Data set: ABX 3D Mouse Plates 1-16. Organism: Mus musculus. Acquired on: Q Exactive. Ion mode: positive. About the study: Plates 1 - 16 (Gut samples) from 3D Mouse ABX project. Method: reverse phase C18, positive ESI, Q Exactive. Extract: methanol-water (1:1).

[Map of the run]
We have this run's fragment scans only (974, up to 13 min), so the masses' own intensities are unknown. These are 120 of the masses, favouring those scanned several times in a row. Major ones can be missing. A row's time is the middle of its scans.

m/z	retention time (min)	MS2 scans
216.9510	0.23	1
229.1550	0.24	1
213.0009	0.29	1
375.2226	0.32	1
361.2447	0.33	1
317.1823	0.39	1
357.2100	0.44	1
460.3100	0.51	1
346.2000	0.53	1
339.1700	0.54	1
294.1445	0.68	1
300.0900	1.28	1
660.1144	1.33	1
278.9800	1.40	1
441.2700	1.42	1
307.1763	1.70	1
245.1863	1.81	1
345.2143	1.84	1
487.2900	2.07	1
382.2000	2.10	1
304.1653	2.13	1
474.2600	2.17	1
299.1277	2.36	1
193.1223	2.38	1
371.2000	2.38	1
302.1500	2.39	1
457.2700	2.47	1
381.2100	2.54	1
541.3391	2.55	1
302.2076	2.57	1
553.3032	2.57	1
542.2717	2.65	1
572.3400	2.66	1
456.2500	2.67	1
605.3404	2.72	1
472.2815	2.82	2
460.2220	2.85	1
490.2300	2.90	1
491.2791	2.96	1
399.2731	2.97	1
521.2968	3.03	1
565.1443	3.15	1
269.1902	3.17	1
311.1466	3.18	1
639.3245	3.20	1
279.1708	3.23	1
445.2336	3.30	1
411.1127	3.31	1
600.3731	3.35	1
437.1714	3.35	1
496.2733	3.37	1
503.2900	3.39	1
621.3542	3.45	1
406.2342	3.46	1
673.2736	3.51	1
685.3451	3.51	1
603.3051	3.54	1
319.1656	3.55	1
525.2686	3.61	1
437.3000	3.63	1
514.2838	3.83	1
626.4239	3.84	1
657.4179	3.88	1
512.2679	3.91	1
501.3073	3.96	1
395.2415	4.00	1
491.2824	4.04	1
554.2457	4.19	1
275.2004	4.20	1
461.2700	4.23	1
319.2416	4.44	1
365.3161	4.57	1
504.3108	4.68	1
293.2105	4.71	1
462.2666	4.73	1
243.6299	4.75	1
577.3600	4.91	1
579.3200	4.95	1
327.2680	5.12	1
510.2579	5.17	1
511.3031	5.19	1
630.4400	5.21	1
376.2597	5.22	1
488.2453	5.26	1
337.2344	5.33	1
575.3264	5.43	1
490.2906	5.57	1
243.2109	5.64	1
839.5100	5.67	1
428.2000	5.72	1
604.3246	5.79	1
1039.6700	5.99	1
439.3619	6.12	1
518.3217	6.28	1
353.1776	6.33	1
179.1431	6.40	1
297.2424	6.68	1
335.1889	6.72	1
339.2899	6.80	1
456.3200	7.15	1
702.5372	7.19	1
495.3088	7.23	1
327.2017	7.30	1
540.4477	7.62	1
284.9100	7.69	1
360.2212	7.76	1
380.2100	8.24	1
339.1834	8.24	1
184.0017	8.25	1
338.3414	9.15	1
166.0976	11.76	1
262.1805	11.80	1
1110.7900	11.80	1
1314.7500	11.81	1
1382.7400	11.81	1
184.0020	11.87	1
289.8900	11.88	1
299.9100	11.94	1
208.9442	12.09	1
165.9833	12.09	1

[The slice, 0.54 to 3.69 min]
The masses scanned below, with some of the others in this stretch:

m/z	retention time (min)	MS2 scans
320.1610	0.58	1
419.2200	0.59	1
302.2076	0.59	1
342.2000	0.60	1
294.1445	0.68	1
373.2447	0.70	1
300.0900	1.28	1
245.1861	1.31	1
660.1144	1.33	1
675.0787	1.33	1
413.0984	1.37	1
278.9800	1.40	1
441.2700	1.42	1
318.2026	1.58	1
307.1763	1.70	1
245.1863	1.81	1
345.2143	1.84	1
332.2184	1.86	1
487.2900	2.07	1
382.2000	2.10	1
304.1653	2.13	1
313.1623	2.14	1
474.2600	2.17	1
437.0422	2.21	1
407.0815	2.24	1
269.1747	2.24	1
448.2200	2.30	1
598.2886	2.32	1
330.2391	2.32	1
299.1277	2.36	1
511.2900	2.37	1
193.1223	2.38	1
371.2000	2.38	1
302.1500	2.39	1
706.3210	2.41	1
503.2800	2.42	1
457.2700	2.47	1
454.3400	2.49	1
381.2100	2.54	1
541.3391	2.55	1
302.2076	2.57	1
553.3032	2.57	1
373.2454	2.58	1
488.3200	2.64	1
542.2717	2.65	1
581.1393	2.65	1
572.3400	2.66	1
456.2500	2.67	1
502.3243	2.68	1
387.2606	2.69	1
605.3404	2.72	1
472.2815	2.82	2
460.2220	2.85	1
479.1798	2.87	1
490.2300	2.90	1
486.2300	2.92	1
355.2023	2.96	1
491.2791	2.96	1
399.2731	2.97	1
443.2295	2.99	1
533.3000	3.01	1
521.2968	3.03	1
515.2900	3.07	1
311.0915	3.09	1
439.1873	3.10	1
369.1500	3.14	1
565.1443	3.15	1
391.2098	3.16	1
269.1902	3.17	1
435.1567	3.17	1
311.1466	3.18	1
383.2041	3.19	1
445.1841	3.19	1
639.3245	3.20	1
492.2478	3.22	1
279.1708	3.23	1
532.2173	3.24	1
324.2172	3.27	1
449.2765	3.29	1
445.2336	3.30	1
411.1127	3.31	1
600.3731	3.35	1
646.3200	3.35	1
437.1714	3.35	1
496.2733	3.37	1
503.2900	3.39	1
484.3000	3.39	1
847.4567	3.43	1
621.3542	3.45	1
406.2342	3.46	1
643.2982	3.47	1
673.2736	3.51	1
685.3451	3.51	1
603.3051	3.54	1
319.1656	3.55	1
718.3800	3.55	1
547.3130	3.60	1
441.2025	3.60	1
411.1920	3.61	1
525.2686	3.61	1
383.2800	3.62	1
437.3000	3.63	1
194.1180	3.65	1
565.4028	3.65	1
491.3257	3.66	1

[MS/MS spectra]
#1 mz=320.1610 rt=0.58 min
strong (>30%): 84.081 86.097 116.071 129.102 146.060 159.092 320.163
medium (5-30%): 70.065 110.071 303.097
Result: Tentative composition C16H22N3O4+. This scan alone may not settle the call.
Peaks:
320.163 C16H22N3O4+ precursor
159.092 C10H11N2+
146.060 C9H8NO+
129.102 C6H13N2O+
116.071 C5H10NO2+
110.071 C5H8N3+
86.097 C5H12N+
84.081 C5H10N+
70.065 C4H8N+

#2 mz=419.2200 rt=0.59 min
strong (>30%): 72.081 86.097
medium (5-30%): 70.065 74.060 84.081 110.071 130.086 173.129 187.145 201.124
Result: By mass alone: 130.086 C6H12NO2+, 110.071 C5H8N3+, 86.097 C5H12N+, 84.081 C5H10N+, 74.060 C3H8NO+, 72.081 C4H10N+, 70.065 C4H8N+. Often a marker: 86.097 (leucine or isoleucine immonium), 70.065 (proline immonium); isomers are possible.

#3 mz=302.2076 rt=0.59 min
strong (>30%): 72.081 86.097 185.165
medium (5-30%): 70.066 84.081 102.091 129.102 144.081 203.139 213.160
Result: Tentatively Ile-Val-Ala, CCC(C)C(N)C(=O)NC(C(=O)NC(C)C(=O)O)C(C)C or a related isomer (C14H27N3O4, [M+H]+).
Chance of each structure for C14H27N3O4 [M+H]+:
0.24 Ile-Val-Ala, CCC(C)C(N)C(=O)NC(C(=O)NC(C)C(=O)O)C(C)C
0.04 Val-Ile-Ala, CCC(C)C(NC(=O)C(N)C(C)C)C(=O)NC(C)C(=O)O
0.03 Leu-Val-Ala, CC(C)CC(N)C(=O)NC(C(=O)NC(C)C(=O)O)C(C)C
0.69 not listed
Peaks:
213.160 C11H21N2O2+ (loss of C3H7NO2)
203.139 C9H19N2O3+ (loss of C5H9NO)
185.165 C10H21N2O+
144.081 C10H10N+
129.102 C6H13N2O+
102.091 C5H12NO+
86.097 C5H12N+
84.081 C5H10N+
72.081 C4H10N+
70.066 C4H8N+

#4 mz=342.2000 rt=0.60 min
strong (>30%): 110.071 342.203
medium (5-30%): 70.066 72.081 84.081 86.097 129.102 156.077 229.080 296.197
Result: By mass alone: 129.102 C6H13N2O+, 110.071 C5H8N3+, 86.097 C5H12N+, 84.081 C5H10N+, 72.081 C4H10N+, 70.066 C4H8N+. Often a marker: 110.071 (histidine immonium), 86.097 (leucine or isoleucine immonium), 84.081 (lysine or pipecolate immonium); isomers are possible.

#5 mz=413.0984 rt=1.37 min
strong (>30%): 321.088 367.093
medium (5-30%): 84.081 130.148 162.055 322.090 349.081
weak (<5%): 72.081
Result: C20H17N2O8+ fits the precursor's mass; [M+H]+ of C20H16N2O8. Structure not assigned.
Peaks:
367.093 C19H15N2O6+ (loss of CH2O2)
349.081 C19H13N2O5+ (loss of CH2O2 + H2O)
321.088 C18H13N2O4+ (loss of C2H4O4)
162.055 C9H8NO2+

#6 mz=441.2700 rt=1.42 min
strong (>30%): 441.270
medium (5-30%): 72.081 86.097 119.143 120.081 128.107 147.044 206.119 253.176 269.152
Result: Tentative composition C21H37N4O6+. Another ion of the same compound would help confirm this.
Peaks:
441.270 C21H37N4O6+ precursor
253.176 C10H25N2O5+
147.044 C9H7O2+
128.107 C7H14NO+
120.081 C8H10N+
86.097 C5H12N+
72.081 C4H10N+

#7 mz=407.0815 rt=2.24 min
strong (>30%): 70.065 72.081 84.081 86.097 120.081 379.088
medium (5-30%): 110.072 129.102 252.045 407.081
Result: Precursor loses CO to 379.088. By mass alone: 120.081 C8H10N+, 86.097 C5H12N+, 84.081 C5H10N+, 72.081 C4H10N+, 70.065 C4H8N+. Often a marker: 120.081 (phenylalanine immonium), 86.097 (leucine or isoleucine immonium), 84.081 (lysine or pipecolate immonium); isomers are possible. Tentative formulas, best first: C20H15N4O4S+ 0.12.

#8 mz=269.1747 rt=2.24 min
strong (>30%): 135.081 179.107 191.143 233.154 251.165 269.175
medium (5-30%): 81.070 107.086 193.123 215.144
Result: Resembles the [M+H]+ spectrum of Verrucarol (CC1=CC2OC3CC(O)C(C)(C2(CO)CC1)C31CO1, m/z 267.1591); the precursor differs by +H2. (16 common, 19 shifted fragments) Likely C15H24O4, observed as [M+H]+. The formula is firmer than the structure.
Peaks:
269.175 C15H25O4+ precursor
251.165 C15H23O3+ (loss of H2O)
233.154 C15H21O2+ (loss of 2 H2O)
215.144 C15H19O+ (loss of 3 H2O)
191.143 C13H19O+ (loss of C2H6O3)
135.081 C9H11O+
107.086 C8H11+
81.070 C6H9+

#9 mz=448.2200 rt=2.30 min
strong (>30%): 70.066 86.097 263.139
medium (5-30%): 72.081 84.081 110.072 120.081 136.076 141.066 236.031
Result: Ion C21H30N5O6+, likely [M+H]+ of C21H29N5O6; structure open. Class: Polypeptides.
Chance of each structure for C21H29N5O6 [M+H]+:
0.13 CC(NC(=O)C(N)CC(N)=O)C(=O)N1CCCC1C(=O)NC(Cc1ccccc1)C(=O)O (in silico)
0.10 NCC(=O)NC(CCC(N)=O)C(=O)N1CCCC1C(=O)NC(Cc1ccccc1)C(=O)O
0.77 not listed
Peaks:
263.139 C14H19N2O3+
236.031 C9H6N3O5+
141.066 C6H9N2O2+
136.076 C8H10NO+
120.081 C8H10N+
110.072 C5H8N3+
86.097 C5H12N+
84.081 C5H10N+
72.081 C4H10N+
70.066 C4H8N+

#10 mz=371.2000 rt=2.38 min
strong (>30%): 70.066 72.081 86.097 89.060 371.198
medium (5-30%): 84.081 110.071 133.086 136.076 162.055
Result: By mass alone: 136.076 C8H10NO+, 133.086 C6H13O3+, 110.071 C5H8N3+, 89.060 C4H9O2+, 86.097 C5H12N+, 84.081 C5H10N+, 72.081 C4H10N+, 70.066 C4H8N+. Often a marker: 136.076 (tyrosine immonium), 133.086 (polyethylene glycol unit), 110.071 (histidine immonium); isomers are possible. Tentative formulas, best first: C18H31N2O4S+ 0.27.

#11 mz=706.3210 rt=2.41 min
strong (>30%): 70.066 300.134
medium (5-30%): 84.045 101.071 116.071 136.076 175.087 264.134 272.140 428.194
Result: Ion C35H44N7O9+, likely [M+H]+ of C35H43N7O9; structure open. Class: Polypeptides.
Chance of each structure for C35H43N7O9 [M+H]+:
0.23 NC(=O)CCC(NC(=O)C(Cc1c[nH]c2ccc(O)cc12)NC(=O)C1CCCN1)C(=O)NC(Cc1ccc(O)cc1)C(=O)N1CCCC1C(=O)O (in silico)
0.77 not listed
Peaks:
300.134 C16H18N3O3+
272.140 C15H18N3O2+
264.134 C13H18N3O3+
175.087 C10H11N2O+
136.076 C8H10NO+
116.071 C5H10NO2+
101.071 C4H9N2O+
84.045 C4H6NO+
70.066 C4H8N+

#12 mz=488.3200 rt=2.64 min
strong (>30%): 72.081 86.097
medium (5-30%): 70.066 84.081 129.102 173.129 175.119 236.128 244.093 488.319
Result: By mass alone: 173.129 C8H17N2O2+, 86.097 C5H12N+, 84.081 C5H10N+, 72.081 C4H10N+, 70.066 C4H8N+. Often a marker: 86.097 (leucine or isoleucine immonium), 70.066 (proline immonium); isomers are possible.

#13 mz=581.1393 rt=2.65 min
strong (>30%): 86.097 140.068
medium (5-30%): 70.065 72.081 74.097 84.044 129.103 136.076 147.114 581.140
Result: By mass alone: 129.103 C6H13N2O+, 86.097 C5H12N+, 84.044 C4H6NO+, 74.097 C4H12N+, 72.081 C4H10N+, 70.065 C4H8N+. Often a marker: 86.097 (leucine or isoleucine immonium), 70.065 (proline immonium); isomers are possible.

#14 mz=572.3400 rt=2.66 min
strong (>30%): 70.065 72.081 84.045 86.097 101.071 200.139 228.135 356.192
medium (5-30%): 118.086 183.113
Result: Ion C25H46N7O8+, likely [M+H]+ of C25H45N7O8; structure open.
Peaks:
356.192 C15H26N5O5+
228.135 C10H18N3O3+
200.139 C9H18N3O2+
183.113 C9H15N2O2+
118.086 C5H12NO2+
101.071 C4H9N2O+
86.097 C5H12N+
84.045 C4H6NO+
72.081 C4H10N+
70.065 C4H8N+

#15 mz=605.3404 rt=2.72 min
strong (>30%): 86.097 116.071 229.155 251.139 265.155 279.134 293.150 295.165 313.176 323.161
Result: Ion C27H49N4O11+, likely [M+H]+ of C27H48N4O11; structure open. Class: Carboxylic acids and derivatives.
Peaks:
323.161 C16H23N2O5+
313.176 C15H25N2O5+
295.165 C15H23N2O4+
293.150 C15H21N2O4+
279.134 C14H19N2O4+
265.155 C14H21N2O3+
251.139 C13H19N2O3+
229.155 C11H21N2O3+
116.071 C5H10NO2+
86.097 C5H12N+

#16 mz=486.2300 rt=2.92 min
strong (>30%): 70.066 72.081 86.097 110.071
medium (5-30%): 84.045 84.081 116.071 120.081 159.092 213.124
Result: By mass alone: 159.092 C10H11N2+, 120.081 C8H10N+, 116.071 C5H10NO2+, 86.097 C5H12N+, 84.081 C5H10N+, 84.045 C4H6NO+, 72.081 C4H10N+, 70.066 C4H8N+. Often a marker: 159.092 (tryptophan immonium), 86.097 (leucine or isoleucine immonium), 84.081 (lysine or pipecolate immonium); isomers are possible. Tentative formulas, best first: C18H36N3O12+ 0.41.

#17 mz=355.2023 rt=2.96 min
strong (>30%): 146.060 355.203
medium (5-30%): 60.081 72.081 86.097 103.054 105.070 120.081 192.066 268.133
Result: Ion C21H27N2O3+, likely [M]+ of C21H27N2O3; structure open. Class: Carboxylic acids and derivatives.
Chance of each structure for C21H27N2O3 [M]+:
0.22 C[N+](C)(C)C(Cc1ccccc1)C(=O)NC(Cc1ccccc1)C(=O)O (in silico)
0.78 not listed
Peaks:
355.203 C21H27N2O3+ precursor
268.133 C17H18NO2+ (loss of C4H9NO)
192.066 C10H10NO3+
146.060 C9H8NO+
120.081 C8H10N+
105.070 C8H9+
103.054 C8H7+
86.097 C5H12N+
72.081 C4H10N+
60.081 C3H10N+

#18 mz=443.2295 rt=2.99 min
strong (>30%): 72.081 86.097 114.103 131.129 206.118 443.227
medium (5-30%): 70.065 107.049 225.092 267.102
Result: Ion C23H31N4O5+, likely [M+H]+ of C23H30N4O5; structure open.
Peaks:
443.227 C23H31N4O5+ precursor
267.102 C17H15O3+
225.092 C15H13O2+
206.118 C12H16NO2+
131.129 C5H15N4+
114.103 C5H12N3+
107.049 C7H7O+
86.097 C5H12N+
72.081 C4H10N+
70.065 C4H8N+

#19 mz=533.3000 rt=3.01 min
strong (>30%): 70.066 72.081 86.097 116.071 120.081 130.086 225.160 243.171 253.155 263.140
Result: Ion C27H41N4O7+, likely [M+H]+ of C27H40N4O7; structure open.
Peaks:
263.140 C14H19N2O3+
253.155 C13H21N2O3+
243.171 C12H23N2O3+
225.160 C12H21N2O2+
130.086 C6H12NO2+
120.081 C8H10N+
116.071 C5H10NO2+
86.097 C5H12N+
72.081 C4H10N+
70.066 C4H8N+

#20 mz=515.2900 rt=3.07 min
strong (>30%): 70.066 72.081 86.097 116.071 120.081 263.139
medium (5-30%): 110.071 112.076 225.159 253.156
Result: Elutes with scan 19, and the two masses fit one molecule, C27H40N4O7, as [M+H]+ there and [M+H-H2O]+ here. Going by this scan only: By mass alone: 120.081 C8H10N+, 116.071 C5H10NO2+, 112.076 C6H10NO+, 110.071 C5H8N3+, 86.097 C5H12N+, 72.081 C4H10N+, 70.066 C4H8N+. Often a marker: 120.081 (phenylalanine immonium), 110.071 (histidine immonium), 86.097 (leucine or isoleucine immonium); isomers are possible. Tentative formulas, best first: C32H39N2O4+ 0.36.

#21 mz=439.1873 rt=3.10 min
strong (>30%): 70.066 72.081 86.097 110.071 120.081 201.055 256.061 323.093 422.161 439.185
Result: Ion C24H27N2O6+, likely [M+H]+ of C24H26N2O6; structure open. This scan alone may not settle the call.
Peaks:
439.185 C24H27N2O6+ precursor
422.161 C24H24NO6+ (loss of NH3)
323.093 C19H15O5+
256.061 C14H10NO4+
201.055 C12H9O3+
120.081 C8H10N+
86.097 C5H12N+
72.081 C4H10N+
70.066 C4H8N+

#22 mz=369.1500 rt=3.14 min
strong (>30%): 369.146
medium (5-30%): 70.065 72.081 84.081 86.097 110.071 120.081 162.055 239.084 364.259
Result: By mass alone: 120.081 C8H10N+, 110.071 C5H8N3+, 86.097 C5H12N+, 84.081 C5H10N+, 72.081 C4H10N+, 70.065 C4H8N+. Often a marker: 120.081 (phenylalanine immonium), 110.071 (histidine immonium), 86.097 (leucine or isoleucine immonium); isomers are possible.

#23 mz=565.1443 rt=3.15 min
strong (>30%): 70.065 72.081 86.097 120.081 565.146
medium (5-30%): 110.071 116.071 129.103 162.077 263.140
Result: By mass alone: 129.103 C6H13N2O+, 120.081 C8H10N+, 116.071 C5H10NO2+, 110.071 C5H8N3+, 86.097 C5H12N+, 72.081 C4H10N+, 70.065 C4H8N+. Often a marker: 120.081 (phenylalanine immonium), 110.071 (histidine immonium), 86.097 (leucine or isoleucine immonium); isomers are possible.

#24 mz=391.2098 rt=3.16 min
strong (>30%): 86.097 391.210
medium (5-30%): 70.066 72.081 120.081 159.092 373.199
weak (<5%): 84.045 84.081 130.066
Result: Precursor loses H2O to 373.199. By mass alone: 159.092 C10H11N2+, 130.066 C9H8N+, 120.081 C8H10N+, 86.097 C5H12N+, 84.081 C5H10N+, 84.045 C4H6NO+, 72.081 C4H10N+, 70.066 C4H8N+. Often a marker: 159.092 (tryptophan immonium), 120.081 (phenylalanine immonium), 86.097 (leucine or isoleucine immonium); isomers are possible. Tentative formulas, best first: C18H27N6O4+ 0.12.

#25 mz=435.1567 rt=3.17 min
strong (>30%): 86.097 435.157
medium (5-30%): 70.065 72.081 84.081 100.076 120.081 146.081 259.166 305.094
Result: Ion C19H28N2NaO6S+, likely [M+Na]+ of C19H28N2O6S; structure open. This scan alone may not settle the call.
Chance of each structure for C19H28N2O6S [M+Na]+:
0.13 CC(C)(CO)C(O)C(=O)NCCC(=O)NCCSC(=O)C(O)c1ccccc1 (in silico)
0.04 CC(C)(CO)C(O)C(=O)NCCC(=O)NCCSC(=O)Cc1ccc(O)cc1 (in silico)
0.83 not listed
Peaks:
435.157 C19H28N2NaO6S+ precursor
146.081 C6H12NO3+
120.081 C8H10N+
100.076 C5H10NO+
86.097 C5H12N+
84.081 C5H10N+
72.081 C4H10N+
70.065 C4H8N+

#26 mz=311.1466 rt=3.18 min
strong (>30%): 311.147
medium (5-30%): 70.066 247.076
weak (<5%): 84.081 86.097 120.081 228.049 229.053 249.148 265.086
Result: By mass alone: 120.081 C8H10N+, 86.097 C5H12N+, 84.081 C5H10N+, 70.066 C4H8N+. Often a marker: 120.081 (phenylalanine immonium), 86.097 (leucine or isoleucine immonium), 70.066 (proline immonium); isomers are possible.

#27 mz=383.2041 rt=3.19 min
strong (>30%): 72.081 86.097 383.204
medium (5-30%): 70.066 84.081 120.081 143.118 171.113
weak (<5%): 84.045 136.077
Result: By mass alone: 143.118 C7H15N2O+, 120.081 C8H10N+, 86.097 C5H12N+, 84.081 C5H10N+, 84.045 C4H6NO+, 72.081 C4H10N+, 70.066 C4H8N+. Often a marker: 120.081 (phenylalanine immonium), 86.097 (leucine or isoleucine immonium), 84.081 (lysine or pipecolate immonium); isomers are possible. Tentative formulas, best first: C16H27N6O5+ 0.17.

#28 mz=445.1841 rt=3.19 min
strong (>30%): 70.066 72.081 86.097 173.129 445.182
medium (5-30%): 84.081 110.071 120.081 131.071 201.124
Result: By mass alone: 131.071 C6H11O3+, 120.081 C8H10N+, 110.071 C5H8N3+, 86.097 C5H12N+, 84.081 C5H10N+, 72.081 C4H10N+, 70.066 C4H8N+. Often a marker: 120.081 (phenylalanine immonium), 86.097 (leucine or isoleucine immonium), 84.081 (lysine or pipecolate immonium); isomers are possible.

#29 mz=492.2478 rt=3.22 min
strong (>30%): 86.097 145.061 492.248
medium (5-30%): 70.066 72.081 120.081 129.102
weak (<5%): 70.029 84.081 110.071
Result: By mass alone: 145.061 C5H9N2O3+, 129.102 C6H13N2O+, 120.081 C8H10N+, 110.071 C5H8N3+, 86.097 C5H12N+, 84.081 C5H10N+, 72.081 C4H10N+, 70.066 C4H8N+, 70.029 C3H4NO+. Often a marker: 120.081 (phenylalanine immonium), 86.097 (leucine or isoleucine immonium), 70.066 (proline immonium); isomers are possible.

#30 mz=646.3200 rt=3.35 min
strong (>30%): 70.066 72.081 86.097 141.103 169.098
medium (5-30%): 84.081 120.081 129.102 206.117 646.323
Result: By mass alone: 169.098 C8H13N2O2+, 141.103 C7H13N2O+, 129.102 C6H13N2O+, 120.081 C8H10N+, 86.097 C5H12N+, 84.081 C5H10N+, 72.081 C4H10N+, 70.066 C4H8N+. Often a marker: 86.097 (leucine or isoleucine immonium), 70.066 (proline immonium); isomers are possible.

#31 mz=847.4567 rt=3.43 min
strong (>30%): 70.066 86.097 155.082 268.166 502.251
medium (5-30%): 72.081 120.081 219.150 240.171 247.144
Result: By mass alone: 155.082 C7H11N2O2+, 120.081 C8H10N+, 86.097 C5H12N+, 72.081 C4H10N+, 70.066 C4H8N+. Often a marker: 120.081 (phenylalanine immonium), 86.097 (leucine or isoleucine immonium), 70.066 (proline immonium); isomers are possible.

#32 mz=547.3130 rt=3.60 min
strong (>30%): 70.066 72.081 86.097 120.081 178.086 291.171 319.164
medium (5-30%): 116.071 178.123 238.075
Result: Ion C28H43N4O7+, likely [M+H]+ of C28H42N4O7; structure open. This scan alone may not settle the call.
Peaks:
319.164 C17H23N2O4+
291.171 C16H23N2O3+
238.075 C14H10N2O2+•
178.123 C11H16NO+
178.086 C10H12NO2+
120.081 C8H10N+
116.071 C5H10NO2+
86.097 C5H12N+
72.081 C4H10N+
70.066 C4H8N+

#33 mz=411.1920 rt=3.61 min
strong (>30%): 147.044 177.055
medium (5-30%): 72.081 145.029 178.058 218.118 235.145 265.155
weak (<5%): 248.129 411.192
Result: [M+H]+ of C23H26N2O5, probably COc1cc(C=CC(=O)NCCCCNC(=O)C=Cc2ccc(O)cc2)ccc1O. Class: Cinnamic acids and derivatives.
Chance of each structure for C23H26N2O5 [M+H]+:
0.71 COc1cc(C=CC(=O)NCCCCNC(=O)C=Cc2ccc(O)cc2)ccc1O
0.04 Coumaroyl feruloylputrescine, COc1cc(C=CC(=O)N(CCCCN)C(=O)C=Cc2ccc(O)cc2)ccc1O
0.25 not listed
Peaks:
411.192 C23H27N2O5+ precursor
265.155 C14H21N2O3+
235.145 C13H19N2O2+ from *NCCCCNC(=O)C=Cc1ccc(O)cc1
218.118 C13H16NO2+ from *CCCCNC(=O)C=Cc1ccc(O)cc1
177.055 C10H9O3+ feruloyl acylium
147.044 C9H7O2+ coumaroyl acylium
145.029 C9H5O2+
72.081 C4H10N+

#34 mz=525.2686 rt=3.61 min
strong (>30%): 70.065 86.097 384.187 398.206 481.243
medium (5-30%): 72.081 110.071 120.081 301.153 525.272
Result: Tentative composition C26H38N4NaO6+.
Peaks:
525.272 C26H38N4NaO6+ precursor
398.206 C20H29N3NaO4+
301.153 C15H22N2NaO3+
120.081 C8H10N+
110.071 C5H8N3+
86.097 C5H12N+
72.081 C4H10N+
70.065 C4H8N+

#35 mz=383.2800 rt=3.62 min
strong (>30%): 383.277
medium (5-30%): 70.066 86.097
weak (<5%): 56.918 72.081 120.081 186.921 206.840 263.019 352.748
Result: By mass alone: 120.081 C8H10N+, 86.097 C5H12N+, 72.081 C4H10N+, 70.066 C4H8N+. Often a marker: 120.081 (phenylalanine immonium), 86.097 (leucine or isoleucine immonium), 70.066 (proline immonium); isomers are possible. Tentative formulas, best first: C23H35N4O+ 0.19.

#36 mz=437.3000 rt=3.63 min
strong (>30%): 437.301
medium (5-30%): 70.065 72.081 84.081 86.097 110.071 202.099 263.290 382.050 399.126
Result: Tentative composition C22H42N2NaO5+. Another ion of the same compound would help confirm this.
Peaks:
437.301 C22H42N2NaO5+ precursor
202.099 C13H14O2+•
86.097 C5H12N+
84.081 C5H10N+
72.081 C4H10N+
70.065 C4H8N+

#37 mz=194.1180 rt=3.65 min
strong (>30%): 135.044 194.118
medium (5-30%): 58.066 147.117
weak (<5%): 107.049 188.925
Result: Tentatively (4-carboxyphenyl)methyl-trimethylazanium, C[N+](C)(C)Cc1ccc(C(=O)O)cc1 (C11H16NO2, [M]+).
Chance of each structure for C11H16NO2 [M]+:
0.57 (4-carboxyphenyl)methyl-trimethylazanium, C[N+](C)(C)Cc1ccc(C(=O)O)cc1
0.06 (3-carboxyphenyl)methyl-trimethylazanium, C[N+](C)(C)Cc1cccc(C(=O)O)c1
0.37 not listed
Peaks:
194.118 C11H16NO2+ precursor
135.044 C8H7O2+ (loss of C3H9N)
107.049 C7H7O+ (loss of C4H9NO)
58.066 C3H8N+

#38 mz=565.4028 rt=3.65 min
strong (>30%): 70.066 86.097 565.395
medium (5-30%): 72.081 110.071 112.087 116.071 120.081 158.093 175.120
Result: By mass alone: 120.081 C8H10N+, 116.071 C5H10NO2+, 112.087 C5H10N3+, 110.071 C5H8N3+, 86.097 C5H12N+, 72.081 C4H10N+, 70.066 C4H8N+. Often a marker: 120.081 (phenylalanine immonium), 110.071 (histidine immonium), 86.097 (leucine or isoleucine immonium); isomers are possible.

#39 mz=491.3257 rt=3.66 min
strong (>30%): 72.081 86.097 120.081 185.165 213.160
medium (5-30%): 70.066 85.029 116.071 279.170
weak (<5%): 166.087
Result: Tentatively CC(C)CC(N)C(=O)NC(CC(C)C)C(=O)NC(C(=O)NC(Cc1ccccc1)C(=O)O)C(C)C or a related isomer (C26H42N4O5, [M+H]+). Class: Polypeptides.
Peaks:
279.170 C15H23N2O3+
213.160 C11H21N2O2+
185.165 C10H21N2O+
166.087 C9H12NO2+
120.081 C8H10N+
116.071 C5H10NO2+
86.097 C5H12N+
85.029 C4H5O2+
72.081 C4H10N+
70.066 C4H8N+

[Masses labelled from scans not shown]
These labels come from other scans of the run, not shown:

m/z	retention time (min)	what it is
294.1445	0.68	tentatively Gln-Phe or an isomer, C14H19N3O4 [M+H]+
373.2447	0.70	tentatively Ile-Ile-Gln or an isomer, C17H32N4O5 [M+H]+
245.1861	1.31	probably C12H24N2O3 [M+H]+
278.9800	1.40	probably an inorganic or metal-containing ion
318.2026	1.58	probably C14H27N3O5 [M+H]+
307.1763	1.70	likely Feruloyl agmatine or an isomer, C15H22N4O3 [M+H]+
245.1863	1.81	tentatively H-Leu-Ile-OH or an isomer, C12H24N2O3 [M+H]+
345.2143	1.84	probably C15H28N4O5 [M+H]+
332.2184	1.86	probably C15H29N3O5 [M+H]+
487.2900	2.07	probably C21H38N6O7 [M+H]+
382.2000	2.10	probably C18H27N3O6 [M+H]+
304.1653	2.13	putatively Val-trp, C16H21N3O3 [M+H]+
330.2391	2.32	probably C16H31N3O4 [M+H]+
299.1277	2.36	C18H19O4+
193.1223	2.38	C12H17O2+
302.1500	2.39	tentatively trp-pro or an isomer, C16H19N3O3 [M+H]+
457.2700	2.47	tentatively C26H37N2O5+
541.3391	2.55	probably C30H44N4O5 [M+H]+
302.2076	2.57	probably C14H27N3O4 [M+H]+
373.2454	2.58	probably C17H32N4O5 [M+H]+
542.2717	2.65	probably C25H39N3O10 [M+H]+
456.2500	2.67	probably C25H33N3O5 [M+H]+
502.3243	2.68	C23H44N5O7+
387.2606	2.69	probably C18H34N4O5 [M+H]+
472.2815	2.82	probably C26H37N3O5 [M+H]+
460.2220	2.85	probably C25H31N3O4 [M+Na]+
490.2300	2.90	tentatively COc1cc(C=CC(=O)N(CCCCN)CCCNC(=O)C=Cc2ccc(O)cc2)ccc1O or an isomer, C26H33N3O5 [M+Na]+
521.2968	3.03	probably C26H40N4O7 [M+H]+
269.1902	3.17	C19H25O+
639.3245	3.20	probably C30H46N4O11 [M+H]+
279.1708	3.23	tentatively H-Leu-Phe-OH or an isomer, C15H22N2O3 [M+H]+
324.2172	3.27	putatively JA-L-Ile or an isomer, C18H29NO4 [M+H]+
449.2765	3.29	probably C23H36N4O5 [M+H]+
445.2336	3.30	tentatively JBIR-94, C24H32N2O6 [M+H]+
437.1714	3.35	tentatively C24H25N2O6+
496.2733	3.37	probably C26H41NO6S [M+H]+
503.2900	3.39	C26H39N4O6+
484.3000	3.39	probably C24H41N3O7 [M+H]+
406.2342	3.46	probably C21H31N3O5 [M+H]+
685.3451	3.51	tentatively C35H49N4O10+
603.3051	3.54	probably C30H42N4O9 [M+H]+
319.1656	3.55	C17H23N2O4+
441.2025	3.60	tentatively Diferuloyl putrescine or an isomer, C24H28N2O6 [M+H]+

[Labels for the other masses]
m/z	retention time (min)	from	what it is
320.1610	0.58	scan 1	tentatively C16H22N3O4+
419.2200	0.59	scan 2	not assigned
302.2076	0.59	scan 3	tentatively Ile-Val-Ala or an isomer, C14H27N3O4 [M+H]+
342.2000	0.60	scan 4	not assigned
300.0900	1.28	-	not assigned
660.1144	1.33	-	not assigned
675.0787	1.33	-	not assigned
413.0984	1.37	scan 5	probably C20H16N2O8 [M+H]+
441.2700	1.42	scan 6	tentatively C21H37N4O6+
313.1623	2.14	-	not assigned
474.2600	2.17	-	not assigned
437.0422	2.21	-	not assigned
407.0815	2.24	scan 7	not assigned
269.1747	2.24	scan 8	probably C15H24O4 [M+H]+
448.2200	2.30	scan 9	probably C21H29N5O6 [M+H]+
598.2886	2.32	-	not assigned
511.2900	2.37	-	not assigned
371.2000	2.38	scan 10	not assigned
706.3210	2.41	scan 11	probably C35H43N7O9 [M+H]+
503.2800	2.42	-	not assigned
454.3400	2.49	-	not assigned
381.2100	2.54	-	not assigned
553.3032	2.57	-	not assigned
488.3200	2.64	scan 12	not assigned
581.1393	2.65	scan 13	not assigned
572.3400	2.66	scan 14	probably C25H45N7O8 [M+H]+
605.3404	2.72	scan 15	probably C27H48N4O11 [M+H]+
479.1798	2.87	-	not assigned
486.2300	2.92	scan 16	not assigned
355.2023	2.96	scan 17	probably C21H27N2O3 [M]+
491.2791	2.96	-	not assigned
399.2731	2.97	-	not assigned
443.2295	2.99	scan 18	probably C23H30N4O5 [M+H]+
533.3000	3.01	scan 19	probably C27H40N4O7 [M+H]+
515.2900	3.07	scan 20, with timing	probably [M+H-H2O]+ of the molecule that gives 533.3000 (C27H40N4O7)
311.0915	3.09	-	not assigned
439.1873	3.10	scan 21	probably C24H26N2O6 [M+H]+
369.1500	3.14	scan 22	not assigned
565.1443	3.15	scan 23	not assigned
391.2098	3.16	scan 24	not assigned
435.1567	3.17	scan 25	probably C19H28N2O6S [M+Na]+
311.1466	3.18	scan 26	not assigned
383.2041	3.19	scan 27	not assigned
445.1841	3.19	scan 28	not assigned
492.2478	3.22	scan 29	not assigned
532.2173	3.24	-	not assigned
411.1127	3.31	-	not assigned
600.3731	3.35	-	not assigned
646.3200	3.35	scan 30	not assigned
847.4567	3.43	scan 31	not assigned
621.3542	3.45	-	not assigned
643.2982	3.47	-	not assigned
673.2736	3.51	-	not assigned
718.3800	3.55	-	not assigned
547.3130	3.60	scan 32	probably C28H42N4O7 [M+H]+
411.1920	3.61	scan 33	likely COc1cc(C=CC(=O)NCCCCNC(=O)C=Cc2ccc(O)cc2)ccc1O, C23H26N2O5 [M+H]+
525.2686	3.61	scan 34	tentatively C26H38N4NaO6+
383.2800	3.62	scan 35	not assigned
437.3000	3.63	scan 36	tentatively C22H42N2NaO5+
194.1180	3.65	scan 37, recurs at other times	tentatively (4-carboxyphenyl)methyl-trimethylazanium, C11H16NO2 [M]+, usually a lab contaminant (perhaps background, or a peak's tail)
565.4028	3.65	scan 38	not assigned
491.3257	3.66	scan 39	tentatively CC(C)CC(N)C(=O)NC(CC(C)C)C(=O)NC(C(=O)NC(Cc1ccccc1)C(=O)O)C(C)C or an isomer, C26H42N4O5 [M+H]+

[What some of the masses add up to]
- At 3.01 min, 2 masses probably come from one molecule, C27H40N4O7: 533.3000 [M+H]+ and 515.2900 [M+H-H2O]+.